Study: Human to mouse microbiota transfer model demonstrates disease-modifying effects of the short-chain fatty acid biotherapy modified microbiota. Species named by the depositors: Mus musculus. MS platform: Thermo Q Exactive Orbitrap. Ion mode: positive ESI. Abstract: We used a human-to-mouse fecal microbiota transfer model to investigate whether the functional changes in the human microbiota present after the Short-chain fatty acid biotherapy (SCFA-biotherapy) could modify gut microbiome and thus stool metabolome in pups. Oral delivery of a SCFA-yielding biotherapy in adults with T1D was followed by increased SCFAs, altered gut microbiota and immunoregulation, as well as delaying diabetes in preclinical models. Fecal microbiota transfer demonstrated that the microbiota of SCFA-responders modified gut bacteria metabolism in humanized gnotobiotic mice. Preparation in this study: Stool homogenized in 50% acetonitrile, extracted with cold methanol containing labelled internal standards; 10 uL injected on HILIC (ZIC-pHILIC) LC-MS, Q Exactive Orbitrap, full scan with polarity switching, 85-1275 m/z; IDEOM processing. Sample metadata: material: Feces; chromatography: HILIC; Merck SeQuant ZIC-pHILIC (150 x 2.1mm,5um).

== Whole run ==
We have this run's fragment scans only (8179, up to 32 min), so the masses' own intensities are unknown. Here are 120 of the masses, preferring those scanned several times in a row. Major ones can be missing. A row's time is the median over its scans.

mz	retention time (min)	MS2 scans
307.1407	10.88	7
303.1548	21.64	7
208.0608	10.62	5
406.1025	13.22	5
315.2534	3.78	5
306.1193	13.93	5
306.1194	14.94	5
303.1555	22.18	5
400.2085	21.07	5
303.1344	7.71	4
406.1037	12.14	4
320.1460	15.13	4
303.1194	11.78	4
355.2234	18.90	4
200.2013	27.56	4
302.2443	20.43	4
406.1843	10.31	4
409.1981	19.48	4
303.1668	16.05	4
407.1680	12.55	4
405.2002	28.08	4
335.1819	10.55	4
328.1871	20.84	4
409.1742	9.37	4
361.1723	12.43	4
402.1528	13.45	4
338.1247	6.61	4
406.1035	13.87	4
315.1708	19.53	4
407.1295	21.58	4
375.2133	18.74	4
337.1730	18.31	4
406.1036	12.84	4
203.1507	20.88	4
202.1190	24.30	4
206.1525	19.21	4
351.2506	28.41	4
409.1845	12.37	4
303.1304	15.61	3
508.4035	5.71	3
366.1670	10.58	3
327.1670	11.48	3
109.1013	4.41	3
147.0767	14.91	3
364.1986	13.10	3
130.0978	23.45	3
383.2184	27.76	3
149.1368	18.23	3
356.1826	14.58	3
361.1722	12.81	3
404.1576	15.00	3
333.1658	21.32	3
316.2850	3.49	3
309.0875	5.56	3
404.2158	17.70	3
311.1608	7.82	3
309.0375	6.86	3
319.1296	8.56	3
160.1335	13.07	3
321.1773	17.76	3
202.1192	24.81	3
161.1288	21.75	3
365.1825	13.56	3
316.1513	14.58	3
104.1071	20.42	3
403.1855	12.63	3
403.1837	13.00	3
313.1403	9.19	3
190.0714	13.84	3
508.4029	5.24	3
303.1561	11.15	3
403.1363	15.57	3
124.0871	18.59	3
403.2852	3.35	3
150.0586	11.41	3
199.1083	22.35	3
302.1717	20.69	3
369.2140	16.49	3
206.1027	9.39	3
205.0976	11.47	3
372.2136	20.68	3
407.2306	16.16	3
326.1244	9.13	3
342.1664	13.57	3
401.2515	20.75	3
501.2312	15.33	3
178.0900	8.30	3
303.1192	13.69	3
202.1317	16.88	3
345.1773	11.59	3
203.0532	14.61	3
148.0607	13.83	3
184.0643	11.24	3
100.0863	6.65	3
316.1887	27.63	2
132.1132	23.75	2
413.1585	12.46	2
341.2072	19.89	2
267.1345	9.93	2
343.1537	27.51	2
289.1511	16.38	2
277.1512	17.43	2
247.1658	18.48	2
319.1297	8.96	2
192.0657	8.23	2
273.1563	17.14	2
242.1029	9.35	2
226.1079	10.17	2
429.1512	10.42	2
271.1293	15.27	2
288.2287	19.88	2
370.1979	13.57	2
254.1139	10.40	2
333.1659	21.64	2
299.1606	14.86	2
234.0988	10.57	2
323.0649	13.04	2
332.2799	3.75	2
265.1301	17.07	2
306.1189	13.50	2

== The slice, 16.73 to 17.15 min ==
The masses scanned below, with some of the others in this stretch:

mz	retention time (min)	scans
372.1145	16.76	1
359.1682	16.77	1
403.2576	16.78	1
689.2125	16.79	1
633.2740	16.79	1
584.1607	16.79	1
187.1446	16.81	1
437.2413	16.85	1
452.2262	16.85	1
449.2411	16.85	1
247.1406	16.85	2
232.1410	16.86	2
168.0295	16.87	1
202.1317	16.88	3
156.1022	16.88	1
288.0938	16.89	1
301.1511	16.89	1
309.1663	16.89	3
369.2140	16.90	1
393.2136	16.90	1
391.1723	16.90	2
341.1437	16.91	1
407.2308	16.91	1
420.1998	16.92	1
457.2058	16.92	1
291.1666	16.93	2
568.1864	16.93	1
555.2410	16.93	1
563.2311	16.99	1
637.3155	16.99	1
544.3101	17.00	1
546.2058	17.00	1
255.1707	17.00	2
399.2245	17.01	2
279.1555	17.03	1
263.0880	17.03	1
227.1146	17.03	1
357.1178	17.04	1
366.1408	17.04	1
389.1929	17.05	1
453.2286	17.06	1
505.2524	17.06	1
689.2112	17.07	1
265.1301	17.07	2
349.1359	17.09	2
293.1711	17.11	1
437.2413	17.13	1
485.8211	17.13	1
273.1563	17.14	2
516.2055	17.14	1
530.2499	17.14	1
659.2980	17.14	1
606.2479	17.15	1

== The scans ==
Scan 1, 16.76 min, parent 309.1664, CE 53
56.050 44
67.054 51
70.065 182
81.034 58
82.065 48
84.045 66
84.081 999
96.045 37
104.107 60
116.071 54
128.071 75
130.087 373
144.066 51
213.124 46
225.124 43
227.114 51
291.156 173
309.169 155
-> Peaks explained: 291.156 C12H23N2O6+, 130.087 C6H12NO2+, 128.071 C6H10NO2+, 84.081 C5H10N+, 84.045 C4H6NO+, 70.065 C4H8N+. Likely formula C12H24N2O7 ([M+H]+, ion C12H25N2O7+). (p = 0.98).
Candidates for C12H24N2O7 [M+H]+, with the chance of each: 0.28 fructosyl-lysine, NC(CCCCNCC(=O)C(O)C(O)C(O)CO)C(=O)O | 0.07 NCCCCC(NCC1(O)OC(CO)C(O)C1O)C(=O)O | 0.05 NC(CCCCNCC1(O)OCC(O)C(O)C1O)C(=O)O | 0.05 NCCCCC(NCC(=O)C(O)C(O)C(O)CO)C(=O)O | 0.04 NCCCCC(NCC1(O)OCC(O)C(O)C1O)C(=O)O | 0.51 other

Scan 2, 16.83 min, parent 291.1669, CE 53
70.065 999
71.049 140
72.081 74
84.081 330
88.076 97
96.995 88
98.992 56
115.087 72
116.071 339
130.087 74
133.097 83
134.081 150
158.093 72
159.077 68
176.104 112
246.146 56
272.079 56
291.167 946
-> Fragment formulas: 116.071 C5H10NO2+, 70.065 C4H8N+. C11H23N4O5+ fits the precursor's mass; [M+H]+ of C11H22N4O5. Structure not assigned.

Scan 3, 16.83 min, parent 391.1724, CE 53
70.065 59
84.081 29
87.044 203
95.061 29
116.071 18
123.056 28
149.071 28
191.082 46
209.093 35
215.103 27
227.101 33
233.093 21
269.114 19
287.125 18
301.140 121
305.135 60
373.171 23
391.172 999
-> Low-mass fragments fit 123.056 C6H7N2O+, 95.061 C5H7N2+, 87.044 C4H7O2+, 84.081 C5H10N+, 70.065 C4H8N+. Tentative formulas, best first: C16H27N2O9+ 0.46; C17H31N2O4S2+ 0.10. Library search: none.

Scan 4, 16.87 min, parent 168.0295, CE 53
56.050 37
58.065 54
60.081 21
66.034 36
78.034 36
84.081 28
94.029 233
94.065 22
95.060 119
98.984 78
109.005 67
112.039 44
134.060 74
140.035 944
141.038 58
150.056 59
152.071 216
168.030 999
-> Precursor loses CO to 140.035, C2H2O3 to 94.029. Best ion formula, uncertain: C7H6NO4+. This spectrum alone may not be enough to confirm it. (p = 0.76).
Candidates for C7H5NO4 [M+H]+, with the chance of each: 0.10 2,6-Pyridinedicarboxylic acid, O=C(O)c1cccc(C(=O)O)n1 | 0.06 Lutidinic acid, O=C(O)c1ccnc(C(=O)O)c1 | 0.03 Dinicotinic acid, O=C(O)c1cncc(C(=O)O)c1 | 0.03 6-formyl-4-oxo-1H-pyridine-2-carboxylic acid, O=Cc1cc(=O)cc(C(=O)O)[nH]1 | 0.78 other

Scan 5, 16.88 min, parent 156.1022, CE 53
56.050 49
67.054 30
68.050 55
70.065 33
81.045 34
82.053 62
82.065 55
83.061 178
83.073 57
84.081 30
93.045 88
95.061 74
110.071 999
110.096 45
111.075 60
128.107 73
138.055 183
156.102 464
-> Best ion formula, uncertain: C8H14NO2+. This spectrum alone may not be enough to confirm it. The spectrum may be mixed.

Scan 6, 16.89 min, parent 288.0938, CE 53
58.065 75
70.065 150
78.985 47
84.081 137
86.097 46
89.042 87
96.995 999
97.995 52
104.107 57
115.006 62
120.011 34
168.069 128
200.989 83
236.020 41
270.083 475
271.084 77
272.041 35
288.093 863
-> Precursor loses H2O to 270.083. Assigned ions: 270.083 C9H20NO4S2+, 96.995 CH5O3S+, 70.065 C4H8N+. Best ion formula, uncertain: C9H22NO5S2+. (p = 0.53)

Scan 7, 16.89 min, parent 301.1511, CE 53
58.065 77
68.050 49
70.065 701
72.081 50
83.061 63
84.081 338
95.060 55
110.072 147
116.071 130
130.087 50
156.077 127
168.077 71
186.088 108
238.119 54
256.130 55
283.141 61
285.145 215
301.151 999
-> Assigned product ions: 84.081 C5H10N+, 70.065 C4H8N+. Likely formula C12H20N4O5 ([M+H]+, ion C12H21N4O5+). (p = 0.85)

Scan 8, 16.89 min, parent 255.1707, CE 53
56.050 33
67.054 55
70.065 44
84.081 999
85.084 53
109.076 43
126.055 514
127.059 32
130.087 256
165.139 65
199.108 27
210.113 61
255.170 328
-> Peaks explained: 130.087 C6H12NO2+, 126.055 C6H8NO2+, 84.081 C5H10N+. Likely formula C13H22N2O3 ([M+H]+, ion C13H23N2O3+). (p = 0.81) The spectrum may be mixed.

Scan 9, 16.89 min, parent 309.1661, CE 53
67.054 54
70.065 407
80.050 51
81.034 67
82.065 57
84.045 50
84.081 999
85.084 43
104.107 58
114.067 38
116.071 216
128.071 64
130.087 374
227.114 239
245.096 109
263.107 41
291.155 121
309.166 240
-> Likely formula C12H24N2O7 ([M+H]+, ion C12H25N2O7+). (p = 0.97).
Candidates for C12H24N2O7 [M+H]+, with the chance of each: 0.27 fructosyl-lysine, NC(CCCCNCC(=O)C(O)C(O)C(O)CO)C(=O)O | 0.07 NCCCCC(NCC1(O)OC(CO)C(O)C1O)C(=O)O | 0.05 NC(CCCCNCC1(O)OCC(O)C(O)C1O)C(=O)O | 0.05 NCCCCC(NCC(=O)C(O)C(O)C(O)CO)C(=O)O | 0.04 NCCCCC(NCC1(O)OCC(O)C(O)C1O)C(=O)O | 0.52 other

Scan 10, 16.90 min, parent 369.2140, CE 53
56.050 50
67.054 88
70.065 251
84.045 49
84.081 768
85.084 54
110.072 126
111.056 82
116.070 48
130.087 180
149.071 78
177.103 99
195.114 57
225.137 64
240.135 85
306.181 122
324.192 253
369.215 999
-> Precursor loses CH3NO to 324.192. Peaks explained: 324.192 C16H26N3O4+, 306.181 C16H24N3O3+, 130.087 C6H12NO2+, 110.072 C5H8N3+, 84.081 C5H10N+, 70.065 C4H8N+. Best ion formula, uncertain: C17H29N4O5+. (p = 0.76)

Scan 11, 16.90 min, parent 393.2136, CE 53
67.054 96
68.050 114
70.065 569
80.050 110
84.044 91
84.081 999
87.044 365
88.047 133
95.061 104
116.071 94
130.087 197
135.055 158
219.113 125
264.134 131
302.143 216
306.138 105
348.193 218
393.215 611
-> Peaks explained: 348.193 C18H26N3O4+, 87.044 C4H7O2+, 84.081 C5H10N+, 70.065 C4H8N+. Best ion formula, uncertain: C19H29N4O5+. (p = 0.63) The spectrum may be mixed.

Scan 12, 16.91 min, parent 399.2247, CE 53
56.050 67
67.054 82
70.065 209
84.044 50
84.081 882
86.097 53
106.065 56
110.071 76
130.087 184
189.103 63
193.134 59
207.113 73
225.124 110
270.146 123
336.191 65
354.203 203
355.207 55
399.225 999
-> Precursor loses CH3NO to 354.203. Fragments: 84.081 C5H10N+, 70.065 C4H8N+. Likely formula C18H30N4O6 ([M+H]+, ion C18H31N4O6+). (p = 0.76)

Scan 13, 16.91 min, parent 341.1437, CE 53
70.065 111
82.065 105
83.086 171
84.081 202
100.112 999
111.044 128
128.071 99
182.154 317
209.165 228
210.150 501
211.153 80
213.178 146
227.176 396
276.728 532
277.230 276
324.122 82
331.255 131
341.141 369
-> Ion formula C12H22N4NaO6+; adduct and structure open. This ion alone may not settle the call. The spectrum may be mixed.

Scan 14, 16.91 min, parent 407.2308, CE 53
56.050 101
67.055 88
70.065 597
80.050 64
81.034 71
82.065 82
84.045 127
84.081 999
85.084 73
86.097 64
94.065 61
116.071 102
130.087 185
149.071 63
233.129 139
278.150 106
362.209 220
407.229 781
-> Precursor loses CH3NO to 362.209. Low-mass fragments fit 130.087 C6H12NO2+, 116.071 C5H10NO2+, 84.081 C5H10N+, 84.045 C4H6NO+, 70.065 C4H8N+. Tentative formulas, best first: C20H31N4O5+ 0.08. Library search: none.

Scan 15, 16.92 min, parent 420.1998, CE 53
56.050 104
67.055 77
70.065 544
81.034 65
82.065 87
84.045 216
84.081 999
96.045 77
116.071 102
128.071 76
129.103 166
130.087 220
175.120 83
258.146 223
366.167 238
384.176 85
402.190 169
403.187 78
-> Precursor loses 3 H2O to 366.167, C6H10O5 to 258.146. Tentative formulas, best first: C20H31NNaO7+ 0.78. The first would be C20H31NO7 as [M+Na]+. Assuming C20H31NNaO7+: assigned ions: 130.087 C6H12NO2+, 84.081 C5H10N+, 70.065 C4H8N+. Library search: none.

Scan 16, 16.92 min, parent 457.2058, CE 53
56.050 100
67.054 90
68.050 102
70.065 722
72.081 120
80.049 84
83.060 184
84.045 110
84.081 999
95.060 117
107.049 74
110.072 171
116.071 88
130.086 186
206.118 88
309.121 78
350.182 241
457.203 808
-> Low-mass fragments fit 130.086 C6H12NO2+, 110.072 C5H8N3+, 84.081 C5H10N+, 83.060 C4H7N2+, 70.065 C4H8N+. No formula scored well. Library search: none.

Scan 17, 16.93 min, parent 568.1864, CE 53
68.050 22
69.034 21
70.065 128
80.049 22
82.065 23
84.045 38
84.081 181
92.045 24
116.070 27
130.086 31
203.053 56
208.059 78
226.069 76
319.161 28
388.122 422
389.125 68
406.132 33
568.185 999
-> Assigned product ions: 388.122 C14H23NNaO10+, 84.081 C5H10N+. Likely formula C20H35NO16 ([M+Na]+, ion C20H35NNaO16+). (p = 0.99)

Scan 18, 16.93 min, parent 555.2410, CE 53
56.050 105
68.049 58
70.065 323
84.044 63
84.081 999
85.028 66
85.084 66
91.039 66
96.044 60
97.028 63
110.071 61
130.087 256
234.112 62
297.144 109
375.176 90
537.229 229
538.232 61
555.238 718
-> Precursor loses H2O to 537.229. Low-mass fragments fit 130.087 C6H12NO2+, 85.028 C4H5O2+, 84.081 C5H10N+, 70.065 C4H8N+, 56.050 C3H6N+. Tentative formulas, best first: C25H40N4O6PS+ 0.47. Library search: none.

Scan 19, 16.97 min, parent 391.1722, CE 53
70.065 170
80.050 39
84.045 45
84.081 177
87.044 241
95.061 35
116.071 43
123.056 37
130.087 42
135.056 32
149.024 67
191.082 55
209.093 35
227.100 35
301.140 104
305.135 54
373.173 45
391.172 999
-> Low-mass fragments fit 116.071 C5H10NO2+, 87.044 C4H7O2+, 84.081 C5H10N+, 84.045 C4H6NO+, 70.065 C4H8N+. Tentative formulas, best first: C16H27N2O9+ 0.62. The first would be C16H26N2O9 as [M+H]+. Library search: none.

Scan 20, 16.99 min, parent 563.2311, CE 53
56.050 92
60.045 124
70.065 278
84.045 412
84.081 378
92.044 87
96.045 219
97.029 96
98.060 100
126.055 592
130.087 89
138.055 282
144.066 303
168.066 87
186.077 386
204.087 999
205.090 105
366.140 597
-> Elutes with scan 17, and the two masses fit one molecule, C20H35NO16, as [M+Na]+ there and [M+NH4]+ here. Fragments: 366.140 C14H24NO10+, 204.087 C8H14NO5+, 126.055 C6H8NO2+. Tentatively CC(=O)NC1C(OC2OC(CO)C(OC3OC(CO)C(O)C(O)C3O)C(O)C2O)OC(CO)C(O)C1O or a related isomer (C20H35NO16, [M+NH4]+). (p = 0.51)

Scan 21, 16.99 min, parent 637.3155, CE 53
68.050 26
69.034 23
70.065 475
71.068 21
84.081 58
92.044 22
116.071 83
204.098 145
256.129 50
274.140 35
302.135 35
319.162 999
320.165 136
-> The ion at 319.162 would be the monomer if this is a proton-bound dimer. Low-mass fragments fit 116.071 C5H10NO2+, 84.081 C5H10N+, 70.065 C4H8N+. No formula scored well. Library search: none.

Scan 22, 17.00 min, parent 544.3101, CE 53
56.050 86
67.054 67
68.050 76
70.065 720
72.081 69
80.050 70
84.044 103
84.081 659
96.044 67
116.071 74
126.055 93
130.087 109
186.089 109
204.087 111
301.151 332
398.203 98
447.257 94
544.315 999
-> Low-mass fragments fit 130.087 C6H12NO2+, 126.055 C6H8NO2+, 84.081 C5H10N+, 84.044 C4H6NO+, 70.065 C4H8N+. Tentative formulas, best first: C25H47NNaO10+ 0.49. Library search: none.

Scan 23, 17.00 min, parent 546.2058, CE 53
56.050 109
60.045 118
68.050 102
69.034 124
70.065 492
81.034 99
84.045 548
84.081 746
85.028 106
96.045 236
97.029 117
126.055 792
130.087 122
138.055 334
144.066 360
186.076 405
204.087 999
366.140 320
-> Appears at about the same time as scan 20, and the two masses fit one molecule, C20H35NO16, as [M+NH4]+ there and [M+H]+ here. The ion is then C20H36NO16+.

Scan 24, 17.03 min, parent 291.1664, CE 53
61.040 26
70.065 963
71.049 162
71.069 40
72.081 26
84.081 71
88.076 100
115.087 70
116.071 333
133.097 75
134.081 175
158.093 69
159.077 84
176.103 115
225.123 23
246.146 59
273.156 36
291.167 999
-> Tentative formulas, best first: C11H23N4O5+ 0.84. The first would be C11H22N4O5 as [M+H]+. Assuming C11H23N4O5+: peaks explained: 134.081 C5H12NO3+, 116.071 C5H10NO2+, 71.049 C4H7O+, 70.065 C4H8N+. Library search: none.

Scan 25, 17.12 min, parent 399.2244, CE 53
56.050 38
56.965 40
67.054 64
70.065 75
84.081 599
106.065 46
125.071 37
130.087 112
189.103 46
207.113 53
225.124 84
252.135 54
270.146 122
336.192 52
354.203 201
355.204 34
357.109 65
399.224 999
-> Precursor loses CH3NO to 354.203. Fragment formulas: 354.203 C17H28N3O5+, 84.081 C5H10N+. Likely formula C18H30N4O6 ([M+H]+, ion C18H31N4O6+). (p = 0.76)

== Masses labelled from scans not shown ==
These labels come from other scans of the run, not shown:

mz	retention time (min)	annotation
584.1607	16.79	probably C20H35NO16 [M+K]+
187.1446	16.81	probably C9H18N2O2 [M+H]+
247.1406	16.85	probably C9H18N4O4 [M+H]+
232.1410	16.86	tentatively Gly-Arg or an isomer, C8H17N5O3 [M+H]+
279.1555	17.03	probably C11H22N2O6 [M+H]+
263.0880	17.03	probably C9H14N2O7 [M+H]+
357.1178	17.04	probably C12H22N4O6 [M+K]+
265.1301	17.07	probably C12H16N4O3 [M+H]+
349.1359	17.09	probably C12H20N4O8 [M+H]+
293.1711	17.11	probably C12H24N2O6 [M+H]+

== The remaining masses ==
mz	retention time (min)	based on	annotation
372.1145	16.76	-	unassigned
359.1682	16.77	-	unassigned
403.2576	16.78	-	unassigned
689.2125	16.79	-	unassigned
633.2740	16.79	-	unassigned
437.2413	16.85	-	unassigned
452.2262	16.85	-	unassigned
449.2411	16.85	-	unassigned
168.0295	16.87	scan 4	tentatively C7H6NO4+
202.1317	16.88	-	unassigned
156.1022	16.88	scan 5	tentatively C8H14NO2+ (the spectrum may be mixed)
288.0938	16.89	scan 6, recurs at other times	tentatively C9H22NO5S2+ (perhaps background, or a peak's tail)
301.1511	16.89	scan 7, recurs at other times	probably C12H20N4O5 [M+H]+ (perhaps background, or a peak's tail)
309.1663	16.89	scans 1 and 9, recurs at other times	probably C12H24N2O7 [M+H]+ (perhaps background, or a peak's tail)
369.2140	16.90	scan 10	tentatively C17H29N4O5+
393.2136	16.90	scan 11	tentatively C19H29N4O5+ (the spectrum may be mixed)
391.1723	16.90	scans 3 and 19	unassigned
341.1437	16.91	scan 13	probably C12H22N4NaO6+ (the spectrum may be mixed)
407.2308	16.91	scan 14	unassigned
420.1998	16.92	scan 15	unassigned
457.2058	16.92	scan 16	unassigned
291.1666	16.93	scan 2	probably C11H22N4O5 [M+H]+
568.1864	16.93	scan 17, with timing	probably [M+Na]+ of the molecule that gives 563.2311 (C20H35NO16)
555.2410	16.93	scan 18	unassigned
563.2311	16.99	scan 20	tentatively CC(=O)NC1C(OC2OC(CO)C(OC3OC(CO)C(O)C(O)C3O)C(O)C2O)OC(CO)C(O)C1O or an isomer, C20H35NO16 [M+NH4]+
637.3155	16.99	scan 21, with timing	probably [2M+H]+ of the molecule that gives 357.1178 (C12H22N4O6)
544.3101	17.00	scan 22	unassigned
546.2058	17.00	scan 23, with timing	probably [M+H]+ of the molecule that gives 563.2311 (C20H35NO16)
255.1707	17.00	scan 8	probably C13H22N2O3 [M+H]+ (the spectrum may be mixed)
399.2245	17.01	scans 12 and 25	probably C18H30N4O6 [M+H]+
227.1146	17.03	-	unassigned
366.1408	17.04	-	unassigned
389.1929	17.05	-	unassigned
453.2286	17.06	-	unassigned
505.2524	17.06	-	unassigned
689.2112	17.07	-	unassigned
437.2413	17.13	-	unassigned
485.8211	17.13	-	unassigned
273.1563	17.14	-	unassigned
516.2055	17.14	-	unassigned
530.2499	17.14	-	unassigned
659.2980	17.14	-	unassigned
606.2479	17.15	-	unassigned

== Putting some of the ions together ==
- At 16.99 min, 3 masses probably come from one molecule, tentatively CC(=O)NC1C(OC2OC(CO)C(OC3OC(CO)C(O)C(O)C3O)C(O)C2O)OC(CO)C(O)C1O or an isomer (C20H35NO16): 563.2311 [M+NH4]+, 546.2058 [M+H]+ and 568.1864 [M+Na]+.
- At 17.04 min, 2 masses probably come from one molecule, C12H22N4O6: 357.1178 [M+K]+ and 637.3155 [2M+H]+.